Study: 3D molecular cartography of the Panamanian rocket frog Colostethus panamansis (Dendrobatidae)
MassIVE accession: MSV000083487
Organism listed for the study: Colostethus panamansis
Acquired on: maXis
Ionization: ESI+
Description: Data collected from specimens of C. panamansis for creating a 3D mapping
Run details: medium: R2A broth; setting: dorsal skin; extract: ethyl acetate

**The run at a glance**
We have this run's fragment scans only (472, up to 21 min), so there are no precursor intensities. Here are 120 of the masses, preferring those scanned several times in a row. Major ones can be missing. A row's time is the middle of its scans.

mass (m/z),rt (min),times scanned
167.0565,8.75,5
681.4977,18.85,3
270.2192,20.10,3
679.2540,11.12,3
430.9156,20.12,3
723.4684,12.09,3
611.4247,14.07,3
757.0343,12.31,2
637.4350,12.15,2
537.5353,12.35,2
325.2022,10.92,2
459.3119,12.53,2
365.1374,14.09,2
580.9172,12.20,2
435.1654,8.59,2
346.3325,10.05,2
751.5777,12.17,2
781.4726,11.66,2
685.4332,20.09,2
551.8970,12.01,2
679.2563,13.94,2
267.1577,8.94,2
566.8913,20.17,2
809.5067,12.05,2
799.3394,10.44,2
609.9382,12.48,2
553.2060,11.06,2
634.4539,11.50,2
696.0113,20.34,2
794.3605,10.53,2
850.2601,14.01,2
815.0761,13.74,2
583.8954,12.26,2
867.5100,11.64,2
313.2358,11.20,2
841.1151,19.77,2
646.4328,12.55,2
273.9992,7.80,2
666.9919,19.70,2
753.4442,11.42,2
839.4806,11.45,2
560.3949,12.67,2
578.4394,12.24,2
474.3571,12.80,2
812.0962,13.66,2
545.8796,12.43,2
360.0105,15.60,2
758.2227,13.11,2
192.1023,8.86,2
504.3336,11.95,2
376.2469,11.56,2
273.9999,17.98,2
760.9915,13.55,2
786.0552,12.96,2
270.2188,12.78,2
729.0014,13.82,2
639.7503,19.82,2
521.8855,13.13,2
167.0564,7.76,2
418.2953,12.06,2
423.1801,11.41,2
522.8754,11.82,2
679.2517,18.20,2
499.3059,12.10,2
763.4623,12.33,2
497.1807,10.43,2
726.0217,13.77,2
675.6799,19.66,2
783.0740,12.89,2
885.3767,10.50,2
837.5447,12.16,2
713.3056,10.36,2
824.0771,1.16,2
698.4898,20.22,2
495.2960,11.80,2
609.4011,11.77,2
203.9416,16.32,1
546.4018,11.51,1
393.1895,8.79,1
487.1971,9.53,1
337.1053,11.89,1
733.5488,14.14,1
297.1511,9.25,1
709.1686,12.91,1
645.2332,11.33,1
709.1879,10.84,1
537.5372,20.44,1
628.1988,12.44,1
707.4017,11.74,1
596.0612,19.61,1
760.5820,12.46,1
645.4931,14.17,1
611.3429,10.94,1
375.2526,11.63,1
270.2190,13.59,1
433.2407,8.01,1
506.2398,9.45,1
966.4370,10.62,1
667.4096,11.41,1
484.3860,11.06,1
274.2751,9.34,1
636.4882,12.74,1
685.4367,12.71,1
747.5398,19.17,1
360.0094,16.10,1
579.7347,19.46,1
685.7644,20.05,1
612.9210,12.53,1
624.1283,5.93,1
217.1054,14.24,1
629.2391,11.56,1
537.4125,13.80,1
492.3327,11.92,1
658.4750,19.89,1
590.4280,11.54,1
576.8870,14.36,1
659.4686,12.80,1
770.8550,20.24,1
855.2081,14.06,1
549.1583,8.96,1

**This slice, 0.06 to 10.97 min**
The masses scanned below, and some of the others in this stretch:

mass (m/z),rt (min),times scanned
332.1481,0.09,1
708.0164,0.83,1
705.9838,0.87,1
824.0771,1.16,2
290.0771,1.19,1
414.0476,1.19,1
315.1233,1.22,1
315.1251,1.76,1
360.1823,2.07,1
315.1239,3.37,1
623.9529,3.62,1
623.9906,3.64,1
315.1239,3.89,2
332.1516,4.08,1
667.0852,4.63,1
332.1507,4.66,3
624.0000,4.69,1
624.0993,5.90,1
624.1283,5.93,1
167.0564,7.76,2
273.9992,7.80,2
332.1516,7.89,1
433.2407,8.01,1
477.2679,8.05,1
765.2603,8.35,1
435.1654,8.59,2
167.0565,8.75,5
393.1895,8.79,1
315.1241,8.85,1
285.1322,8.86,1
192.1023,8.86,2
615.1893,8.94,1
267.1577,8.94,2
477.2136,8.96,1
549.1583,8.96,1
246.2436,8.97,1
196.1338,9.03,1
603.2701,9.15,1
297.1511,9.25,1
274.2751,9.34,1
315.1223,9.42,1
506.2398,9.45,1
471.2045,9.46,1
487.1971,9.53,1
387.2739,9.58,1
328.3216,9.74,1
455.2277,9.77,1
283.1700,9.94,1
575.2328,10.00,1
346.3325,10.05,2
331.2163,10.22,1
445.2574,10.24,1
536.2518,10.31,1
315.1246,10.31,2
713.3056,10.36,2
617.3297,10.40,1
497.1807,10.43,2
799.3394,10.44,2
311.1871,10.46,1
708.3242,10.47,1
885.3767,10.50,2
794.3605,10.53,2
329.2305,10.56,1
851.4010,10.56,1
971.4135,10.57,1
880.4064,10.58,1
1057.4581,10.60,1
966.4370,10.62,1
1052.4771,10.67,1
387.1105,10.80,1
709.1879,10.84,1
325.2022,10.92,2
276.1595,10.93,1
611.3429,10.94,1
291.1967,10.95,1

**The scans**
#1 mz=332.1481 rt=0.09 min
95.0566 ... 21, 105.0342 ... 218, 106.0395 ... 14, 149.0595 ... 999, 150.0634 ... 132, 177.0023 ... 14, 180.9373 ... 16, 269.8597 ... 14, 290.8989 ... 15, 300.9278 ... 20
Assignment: [M+NH4]+ of C18H18O5; probably Diethylene glycol dibenzoate, O=C(OCCOCCOC(=O)c1ccccc1)c1ccccc1 or a near isomer. Likely class: Benzene and substituted derivatives.
Structure candidates for C18H18O5 [M+NH4]+, most likely first:
- 48% Diethylene glycol dibenzoate, O=C(OCCOCCOC(=O)c1ccccc1)c1ccccc1
- 52% not listed
Assigned peaks:
- 105.0342 C7H5O+
- 149.0595 C9H9O2+

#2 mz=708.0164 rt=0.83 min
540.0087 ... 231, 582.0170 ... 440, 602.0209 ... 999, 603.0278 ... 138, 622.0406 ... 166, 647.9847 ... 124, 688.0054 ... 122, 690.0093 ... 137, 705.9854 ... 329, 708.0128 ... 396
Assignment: Mass differences fit H2O to 690.0093, HF to 688.0054.

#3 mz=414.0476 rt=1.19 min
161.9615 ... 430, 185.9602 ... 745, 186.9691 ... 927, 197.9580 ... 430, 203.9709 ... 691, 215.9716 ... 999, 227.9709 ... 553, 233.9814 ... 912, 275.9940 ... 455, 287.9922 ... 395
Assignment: Reads as inorganic or metal-containing ion.

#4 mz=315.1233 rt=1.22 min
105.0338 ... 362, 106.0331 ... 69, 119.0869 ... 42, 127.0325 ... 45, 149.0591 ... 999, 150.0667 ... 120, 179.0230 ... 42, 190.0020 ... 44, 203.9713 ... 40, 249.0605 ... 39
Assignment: Likely Diethylene glycol dibenzoate, O=C(OCCOCCOC(=O)c1ccccc1)c1ccccc1 (C18H18O5, [M+H]+). This scan alone may not settle the call.
Structure candidates for C18H18O5 [M+H]+, most likely first:
- 86% Diethylene glycol dibenzoate, O=C(OCCOCCOC(=O)c1ccccc1)c1ccccc1
- 14% not listed
Assigned peaks:
- 105.0338 C7H5O+ benzoyl
- 119.0869 C9H11+
- 149.0591 C9H9O2+ (*CCOC(=O)c1ccccc1)

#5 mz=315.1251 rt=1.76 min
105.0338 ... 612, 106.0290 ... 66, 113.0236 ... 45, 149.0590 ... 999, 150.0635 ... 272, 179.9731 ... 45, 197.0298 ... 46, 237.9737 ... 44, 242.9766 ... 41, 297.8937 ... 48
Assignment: [M+H]+ of C18H18O5; probably Diethylene glycol dibenzoate, O=C(OCCOCCOC(=O)c1ccccc1)c1ccccc1 or a near isomer.
Structure candidates for C18H18O5 [M+H]+, most likely first:
- 43% Diethylene glycol dibenzoate, O=C(OCCOCCOC(=O)c1ccccc1)c1ccccc1
- 57% not listed
Assigned peaks:
- 105.0338 C7H5O+
- 113.0236 C5H5O3+
- 149.0590 C9H9O2+

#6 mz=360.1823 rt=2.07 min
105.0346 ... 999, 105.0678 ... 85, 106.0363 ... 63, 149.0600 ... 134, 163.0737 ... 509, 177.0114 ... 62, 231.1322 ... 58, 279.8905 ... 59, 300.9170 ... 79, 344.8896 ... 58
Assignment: Ion formula probably C20H26NO5+.
Structure candidates for C20H22O5 [M+NH4]+, most likely first:
- 29% Di(propylene glycol) dibenzoate, CC(COCC(C)OC(=O)c1ccccc1)OC(=O)c1ccccc1
- 19% 2-(2-benzoyloxypropoxy)propyl benzoate, CC(COC(=O)c1ccccc1)OCC(C)OC(=O)c1ccccc1
- 6% 2-(1-benzoyloxypropan-2-yloxy)propyl benzoate, CC(COC(=O)c1ccccc1)OC(C)COC(=O)c1ccccc1
- 4% 3-(3-benzoyloxypropoxy)propyl benzoate, O=C(OCCCOCCCOC(=O)c1ccccc1)c1ccccc1
- 42% not listed
Assigned peaks:
- 105.0346 C7H5O+
- 149.0600 C9H9O2+
- 163.0737 C10H11O2+

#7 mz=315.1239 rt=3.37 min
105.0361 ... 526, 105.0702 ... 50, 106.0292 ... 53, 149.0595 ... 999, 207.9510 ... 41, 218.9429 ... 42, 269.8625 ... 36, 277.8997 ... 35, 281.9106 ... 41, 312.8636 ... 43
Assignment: Tentatively Diethylene glycol dibenzoate, O=C(OCCOCCOC(=O)c1ccccc1)c1ccccc1 (C18H18O5, [M+H]+).
Structure candidates for C18H18O5 [M+H]+, most likely first:
- 69% Diethylene glycol dibenzoate, O=C(OCCOCCOC(=O)c1ccccc1)c1ccccc1
- 31% not listed
Assigned peaks:
- 105.0702 C8H9+
- 149.0595 C9H9O2+

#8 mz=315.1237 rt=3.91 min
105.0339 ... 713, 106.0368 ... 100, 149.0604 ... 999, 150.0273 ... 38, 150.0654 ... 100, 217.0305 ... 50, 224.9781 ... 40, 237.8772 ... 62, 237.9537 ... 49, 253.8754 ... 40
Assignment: Likely Diethylene glycol dibenzoate, O=C(OCCOCCOC(=O)c1ccccc1)c1ccccc1 (C18H18O5, [M+H]+). This scan alone may not settle the call.
Structure candidates for C18H18O5 [M+H]+, most likely first:
- 83% Diethylene glycol dibenzoate, O=C(OCCOCCOC(=O)c1ccccc1)c1ccccc1
- 17% not listed
Assigned peaks:
- 105.0339 C7H5O+ benzoyl
- 149.0604 C9H9O2+ (*CCOC(=O)c1ccccc1)

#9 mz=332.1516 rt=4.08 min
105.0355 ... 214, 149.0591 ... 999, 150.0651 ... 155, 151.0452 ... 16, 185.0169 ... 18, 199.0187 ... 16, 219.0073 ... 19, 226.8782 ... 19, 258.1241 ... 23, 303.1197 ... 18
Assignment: Likely Diethylene glycol dibenzoate, O=C(OCCOCCOC(=O)c1ccccc1)c1ccccc1 (C18H18O5, [M+NH4]+). Likely class: Benzene and substituted derivatives. This scan alone may not settle the call.
Structure candidates for C18H18O5 [M+NH4]+, most likely first:
- 85% Diethylene glycol dibenzoate, O=C(OCCOCCOC(=O)c1ccccc1)c1ccccc1
- 15% not listed
Assigned peaks:
- 149.0591 C9H9O2+ (*CCOC(=O)c1ccccc1)

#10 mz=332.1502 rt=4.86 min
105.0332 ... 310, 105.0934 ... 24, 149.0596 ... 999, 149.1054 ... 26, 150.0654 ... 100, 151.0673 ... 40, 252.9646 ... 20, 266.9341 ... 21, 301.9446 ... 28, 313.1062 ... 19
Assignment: Ion formula probably C18H22NO5+. This ion alone may not settle the call.
Assigned peaks:
- 105.0332 C7H5O+
- 149.0596 C9H9O2+

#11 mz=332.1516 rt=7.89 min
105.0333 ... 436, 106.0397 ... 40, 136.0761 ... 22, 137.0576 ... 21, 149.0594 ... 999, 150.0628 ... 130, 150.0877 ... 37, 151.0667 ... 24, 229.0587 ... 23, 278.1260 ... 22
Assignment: Tentatively Diethylene glycol dibenzoate, O=C(OCCOCCOC(=O)c1ccccc1)c1ccccc1 (C18H18O5, [M+NH4]+). Likely class: Benzene and substituted derivatives.
Structure candidates for C18H18O5 [M+NH4]+, most likely first:
- 54% Diethylene glycol dibenzoate, O=C(OCCOCCOC(=O)c1ccccc1)c1ccccc1
- 46% not listed
Assigned peaks:
- 105.0333 C7H5O+
- 149.0594 C9H9O2+

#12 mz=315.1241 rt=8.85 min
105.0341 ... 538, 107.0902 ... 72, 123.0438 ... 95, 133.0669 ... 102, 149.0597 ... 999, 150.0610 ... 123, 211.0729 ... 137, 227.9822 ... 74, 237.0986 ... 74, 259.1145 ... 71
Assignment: Tentatively Diethylene glycol dibenzoate, O=C(OCCOCCOC(=O)c1ccccc1)c1ccccc1 (C18H18O5, [M+H]+).
Structure candidates for C18H18O5 [M+H]+, most likely first:
- 52% Diethylene glycol dibenzoate, O=C(OCCOCCOC(=O)c1ccccc1)c1ccccc1
- 48% not listed
Assigned peaks:
- 105.0341 C7H5O+
- 123.0438 C7H7O2+
- 149.0597 C9H9O2+
- 211.0729 C14H11O2+

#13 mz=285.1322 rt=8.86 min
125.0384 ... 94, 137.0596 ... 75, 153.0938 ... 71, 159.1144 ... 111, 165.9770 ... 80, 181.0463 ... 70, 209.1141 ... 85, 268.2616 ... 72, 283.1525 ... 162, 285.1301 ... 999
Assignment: Ion formula probably C12H22NaO6+. This ion alone may not settle the call.

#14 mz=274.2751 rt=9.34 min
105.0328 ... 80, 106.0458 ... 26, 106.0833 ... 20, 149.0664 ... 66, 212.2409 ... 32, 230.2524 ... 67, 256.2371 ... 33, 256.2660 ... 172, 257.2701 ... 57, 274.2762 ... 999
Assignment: Ion formula probably C16H36NO2+.

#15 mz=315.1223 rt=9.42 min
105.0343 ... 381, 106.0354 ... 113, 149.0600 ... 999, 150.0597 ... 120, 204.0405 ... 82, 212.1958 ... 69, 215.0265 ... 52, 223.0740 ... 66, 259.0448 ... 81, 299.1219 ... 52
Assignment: Tentatively Diethylene glycol dibenzoate, O=C(OCCOCCOC(=O)c1ccccc1)c1ccccc1 (C18H18O5, [M+H]+).
Structure candidates for C18H18O5 [M+H]+, most likely first:
- 60% Diethylene glycol dibenzoate, O=C(OCCOCCOC(=O)c1ccccc1)c1ccccc1
- 40% not listed
Assigned peaks:
- 105.0343 C7H5O+
- 149.0600 C9H9O2+
- 223.0740 C15H11O2+ loss of C3H8O3

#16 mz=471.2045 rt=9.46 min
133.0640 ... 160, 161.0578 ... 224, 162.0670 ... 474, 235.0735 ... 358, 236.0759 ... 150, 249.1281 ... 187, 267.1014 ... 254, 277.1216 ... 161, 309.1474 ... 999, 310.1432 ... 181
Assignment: Ion formula probably C26H31O8+. This scan alone may not settle the call.
Assigned peaks:
- 133.0640 C9H9O+
- 235.0735 C16H11O2+
- 249.1281 C18H17O+
- 267.1014 C17H15O3+
- 277.1216 C19H17O2+
- 309.1474 C20H21O3+

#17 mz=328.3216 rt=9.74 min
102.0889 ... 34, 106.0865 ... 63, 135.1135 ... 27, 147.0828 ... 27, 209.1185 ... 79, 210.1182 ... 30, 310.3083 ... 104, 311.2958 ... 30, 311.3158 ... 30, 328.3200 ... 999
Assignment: Ion formula probably C20H42NO2+.

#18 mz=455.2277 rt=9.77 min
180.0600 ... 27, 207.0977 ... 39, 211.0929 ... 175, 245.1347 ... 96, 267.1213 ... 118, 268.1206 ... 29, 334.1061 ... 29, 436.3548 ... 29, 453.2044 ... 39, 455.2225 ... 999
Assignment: Ion formula probably C21H36NaO9+.
Assigned peaks:
- 207.0977 C10H16NaO3+
- 211.0929 C9H16NaO4+
- 455.2225 C21H36NaO9+ (precursor)

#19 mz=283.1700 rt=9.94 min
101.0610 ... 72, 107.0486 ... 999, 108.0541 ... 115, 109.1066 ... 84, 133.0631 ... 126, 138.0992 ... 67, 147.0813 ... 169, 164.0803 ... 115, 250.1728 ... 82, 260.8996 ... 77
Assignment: Ion formula probably C19H23O2+.
Assigned peaks:
- 101.0610 C5H9O2+
- 107.0486 C7H7O+
- 133.0631 C9H9O+
- 147.0813 C10H11O+

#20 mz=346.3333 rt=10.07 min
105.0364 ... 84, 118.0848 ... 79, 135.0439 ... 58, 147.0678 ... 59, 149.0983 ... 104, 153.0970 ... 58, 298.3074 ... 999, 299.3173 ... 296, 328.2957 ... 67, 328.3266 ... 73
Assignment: Ion formula C20H44NO3+; adduct and structure open. Likely class: Organonitrogen compounds. This scan alone may not settle the call.
Structure candidates for C20H44NO3 [M]+, most likely first:
- 16% CCCCCCCCCCCCCCCC[N+](O)(CCO)CCO (in silico)
- 84% not listed
Assigned peaks:
- 118.0848 C5H12NO2+
- 298.3074 C19H40NO+ loss of CH4O2

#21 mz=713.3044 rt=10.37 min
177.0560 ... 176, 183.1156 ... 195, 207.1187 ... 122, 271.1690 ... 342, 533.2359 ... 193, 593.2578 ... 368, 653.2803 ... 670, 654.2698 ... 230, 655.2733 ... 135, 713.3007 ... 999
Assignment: Mass differences fit C2H4O2 to 653.2803, C6H12O6 to 533.2359.

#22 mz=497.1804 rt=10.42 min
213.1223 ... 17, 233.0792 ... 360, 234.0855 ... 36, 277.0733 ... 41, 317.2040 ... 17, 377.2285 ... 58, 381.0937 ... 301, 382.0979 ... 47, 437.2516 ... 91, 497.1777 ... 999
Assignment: Ion C25H30NaO9+, likely [M+Na]+ of C25H30O9; structure open. Likely class: Benzene and substituted derivatives.
Assigned peaks:
- 277.0733 C14H13O6+
- 381.0937 C19H18NaO7+
- 497.1777 C25H30NaO9+ (precursor)

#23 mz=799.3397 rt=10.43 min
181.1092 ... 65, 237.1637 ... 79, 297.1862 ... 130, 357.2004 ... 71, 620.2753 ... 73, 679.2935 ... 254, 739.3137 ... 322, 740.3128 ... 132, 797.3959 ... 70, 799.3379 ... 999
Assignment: Mass differences fit C2H4O2 to 739.3137.

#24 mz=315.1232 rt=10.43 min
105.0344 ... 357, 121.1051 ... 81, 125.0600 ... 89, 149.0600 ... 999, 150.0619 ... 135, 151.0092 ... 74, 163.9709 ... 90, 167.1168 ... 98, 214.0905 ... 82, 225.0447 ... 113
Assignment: Tentatively Diethylene glycol dibenzoate, O=C(OCCOCCOC(=O)c1ccccc1)c1ccccc1 (C18H18O5, [M+H]+).
Structure candidates for C18H18O5 [M+H]+, most likely first:
- 60% Diethylene glycol dibenzoate, O=C(OCCOCCOC(=O)c1ccccc1)c1ccccc1
- 40% not listed
Assigned peaks:
- 105.0344 C7H5O+
- 125.0600 C7H9O2+
- 149.0600 C9H9O2+

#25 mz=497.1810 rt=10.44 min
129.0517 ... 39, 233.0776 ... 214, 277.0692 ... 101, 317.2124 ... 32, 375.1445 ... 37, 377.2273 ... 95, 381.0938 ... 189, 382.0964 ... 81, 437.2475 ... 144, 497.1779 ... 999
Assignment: Ion C25H30NaO9+, likely [M+Na]+ of C25H30O9; structure open. Likely class: Benzene and substituted derivatives. This scan alone may not settle the call.
Assigned peaks:
- 129.0517 C4H10NaO3+
- 233.0776 C11H14NaO4+
- 381.0938 C19H18NaO7+
- 497.1779 C25H30NaO9+ (precursor)

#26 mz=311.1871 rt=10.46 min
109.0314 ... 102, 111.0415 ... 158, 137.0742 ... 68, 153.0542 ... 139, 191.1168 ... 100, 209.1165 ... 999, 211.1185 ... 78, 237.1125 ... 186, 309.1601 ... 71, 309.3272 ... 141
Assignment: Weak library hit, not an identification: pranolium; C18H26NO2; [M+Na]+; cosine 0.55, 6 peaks.

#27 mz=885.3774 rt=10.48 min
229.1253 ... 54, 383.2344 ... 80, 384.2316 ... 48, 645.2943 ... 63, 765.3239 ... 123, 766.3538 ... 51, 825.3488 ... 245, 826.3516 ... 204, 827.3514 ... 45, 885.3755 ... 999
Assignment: Mass differences fit C2H4O2 to 825.3488.

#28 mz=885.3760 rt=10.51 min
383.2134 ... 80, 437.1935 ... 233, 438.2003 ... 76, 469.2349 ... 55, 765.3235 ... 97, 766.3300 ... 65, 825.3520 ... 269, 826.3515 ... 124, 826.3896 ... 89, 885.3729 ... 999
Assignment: Mass differences fit C2H4O2 to 825.3520.

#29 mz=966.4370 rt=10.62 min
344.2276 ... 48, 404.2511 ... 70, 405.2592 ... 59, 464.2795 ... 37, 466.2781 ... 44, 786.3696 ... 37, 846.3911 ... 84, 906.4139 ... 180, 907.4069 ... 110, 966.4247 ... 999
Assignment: Mass differences fit C2H4O2 to 906.4139, C6H12O6 to 786.3696.

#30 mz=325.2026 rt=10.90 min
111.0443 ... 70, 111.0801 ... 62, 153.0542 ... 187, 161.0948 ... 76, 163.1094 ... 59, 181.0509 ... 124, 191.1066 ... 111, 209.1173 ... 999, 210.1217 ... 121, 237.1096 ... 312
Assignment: Ion C18H29O5+, likely [M+H]+ of C18H28O5; structure open.
Assigned peaks:
- 111.0443 C6H7O2+
- 111.0801 C7H11O+
- 153.0542 C8H9O3+
- 161.0948 C11H13O+
- 181.0509 C9H9O4+
- 191.1066 C12H15O2+
- 209.1173 C12H17O3+
- 237.1096 C13H17O4+ loss of C5H12O

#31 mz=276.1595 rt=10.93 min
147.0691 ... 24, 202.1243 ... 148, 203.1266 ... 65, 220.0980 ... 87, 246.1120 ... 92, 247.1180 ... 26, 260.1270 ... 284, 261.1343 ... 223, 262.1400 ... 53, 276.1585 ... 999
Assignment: Ion C16H22NO3+, likely [M+H]+ of C16H21NO3; structure open.
Assigned peaks:
- 202.1243 C13H16NO+ loss of C3H6O2
- 220.0980 C12H14NO3+ loss of C4H8
- 246.1120 C14H16NO3+ loss of C2H6
- 260.1270 C15H18NO3+ loss of CH4
- 276.1585 C16H22NO3+ (precursor)

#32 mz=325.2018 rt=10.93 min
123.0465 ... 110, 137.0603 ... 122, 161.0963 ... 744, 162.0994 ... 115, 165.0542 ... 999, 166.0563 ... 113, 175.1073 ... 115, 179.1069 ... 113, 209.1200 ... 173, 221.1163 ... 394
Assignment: Ion C18H29O5+, likely [M+H]+ of C18H28O5; structure open. This scan alone may not settle the call.
Assigned peaks:
- 137.0603 C8H9O2+
- 161.0963 C11H13O+
- 165.0542 C9H9O3+
- 179.1069 C11H15O2+
- 221.1163 C13H17O3+

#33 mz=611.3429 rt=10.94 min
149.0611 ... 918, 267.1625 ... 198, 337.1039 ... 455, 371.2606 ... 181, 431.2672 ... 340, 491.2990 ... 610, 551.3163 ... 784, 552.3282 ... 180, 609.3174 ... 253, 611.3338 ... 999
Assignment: Mass differences fit C2H4O2 to 551.3163.

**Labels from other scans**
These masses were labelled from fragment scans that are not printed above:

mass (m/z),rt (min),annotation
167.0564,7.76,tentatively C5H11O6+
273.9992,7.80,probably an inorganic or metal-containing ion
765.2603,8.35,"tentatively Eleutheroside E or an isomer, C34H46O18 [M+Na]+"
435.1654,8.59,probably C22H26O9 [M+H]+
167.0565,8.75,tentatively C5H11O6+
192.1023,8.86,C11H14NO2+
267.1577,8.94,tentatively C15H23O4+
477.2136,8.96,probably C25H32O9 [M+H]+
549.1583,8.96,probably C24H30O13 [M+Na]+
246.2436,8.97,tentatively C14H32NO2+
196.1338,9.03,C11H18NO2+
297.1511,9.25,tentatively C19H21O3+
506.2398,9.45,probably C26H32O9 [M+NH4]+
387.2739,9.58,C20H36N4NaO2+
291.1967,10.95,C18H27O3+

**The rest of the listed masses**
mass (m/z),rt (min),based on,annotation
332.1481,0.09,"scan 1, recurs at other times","likely Diethylene glycol dibenzoate or an isomer, C18H18O5 [M+NH4]+, usually a lab contaminant (perhaps background, or a peak's tail)"
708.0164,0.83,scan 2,unknown
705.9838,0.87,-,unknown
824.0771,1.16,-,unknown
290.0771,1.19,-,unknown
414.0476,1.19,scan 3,probably an inorganic or metal-containing ion
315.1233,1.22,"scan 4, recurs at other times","likely Diethylene glycol dibenzoate, C18H18O5 [M+H]+, usually a lab contaminant (perhaps background, or a peak's tail)"
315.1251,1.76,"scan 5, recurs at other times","likely Diethylene glycol dibenzoate or an isomer, C18H18O5 [M+H]+, usually a lab contaminant (perhaps background, or a peak's tail)"
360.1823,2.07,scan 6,tentatively C20H26NO5+
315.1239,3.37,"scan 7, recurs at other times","tentatively Diethylene glycol dibenzoate, C18H18O5 [M+H]+, usually a lab contaminant (perhaps background, or a peak's tail)"
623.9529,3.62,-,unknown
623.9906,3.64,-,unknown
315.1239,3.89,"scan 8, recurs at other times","likely Diethylene glycol dibenzoate, C18H18O5 [M+H]+, usually a lab contaminant (perhaps background, or a peak's tail)"
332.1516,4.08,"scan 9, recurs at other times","likely Diethylene glycol dibenzoate, C18H18O5 [M+NH4]+, usually a lab contaminant (perhaps background, or a peak's tail)"
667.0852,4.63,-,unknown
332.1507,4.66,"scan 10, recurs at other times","tentatively C18H22NO5+ (perhaps background, or a peak's tail)"
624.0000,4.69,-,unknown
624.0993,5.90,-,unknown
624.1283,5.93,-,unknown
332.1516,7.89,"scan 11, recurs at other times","tentatively Diethylene glycol dibenzoate, C18H18O5 [M+NH4]+, usually a lab contaminant (perhaps background, or a peak's tail)"
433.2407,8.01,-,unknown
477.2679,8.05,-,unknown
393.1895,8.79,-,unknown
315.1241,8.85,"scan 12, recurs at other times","tentatively Diethylene glycol dibenzoate, C18H18O5 [M+H]+, usually a lab contaminant (perhaps background, or a peak's tail)"
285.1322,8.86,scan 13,tentatively C12H22NaO6+
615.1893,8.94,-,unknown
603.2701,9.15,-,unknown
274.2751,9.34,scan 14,tentatively C16H36NO2+
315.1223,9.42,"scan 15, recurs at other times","tentatively Diethylene glycol dibenzoate, C18H18O5 [M+H]+, usually a lab contaminant (perhaps background, or a peak's tail)"
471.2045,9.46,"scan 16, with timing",probably [M+H-H2O]+ of the molecule that gives 506.2398 (C26H32O9)
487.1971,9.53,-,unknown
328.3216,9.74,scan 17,tentatively C20H42NO2+
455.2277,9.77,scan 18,tentatively C21H36NaO9+
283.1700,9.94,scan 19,tentatively C19H23O2+
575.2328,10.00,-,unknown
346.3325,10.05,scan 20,probably C20H44NO3+
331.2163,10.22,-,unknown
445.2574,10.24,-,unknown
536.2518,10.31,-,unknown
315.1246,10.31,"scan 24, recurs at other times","tentatively Diethylene glycol dibenzoate, C18H18O5 [M+H]+, usually a lab contaminant (perhaps background, or a peak's tail)"
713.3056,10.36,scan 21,unknown
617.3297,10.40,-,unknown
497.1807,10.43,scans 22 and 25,probably C25H30O9 [M+Na]+
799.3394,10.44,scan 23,unknown
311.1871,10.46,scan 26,unknown
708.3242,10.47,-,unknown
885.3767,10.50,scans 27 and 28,unknown
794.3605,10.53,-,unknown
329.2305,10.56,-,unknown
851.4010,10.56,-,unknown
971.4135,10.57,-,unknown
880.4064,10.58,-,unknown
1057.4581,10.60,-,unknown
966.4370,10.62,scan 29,unknown
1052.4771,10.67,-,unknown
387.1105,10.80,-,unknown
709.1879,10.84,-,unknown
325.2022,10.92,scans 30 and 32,probably C18H28O5 [M+H]+
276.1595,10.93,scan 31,probably C16H21NO3 [M+H]+
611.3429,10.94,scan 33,unknown

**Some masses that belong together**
- At 9.45 min, 2 masses probably come from one molecule, C26H32O9: 506.2398 [M+NH4]+ and 471.2045 [M+H-H2O]+.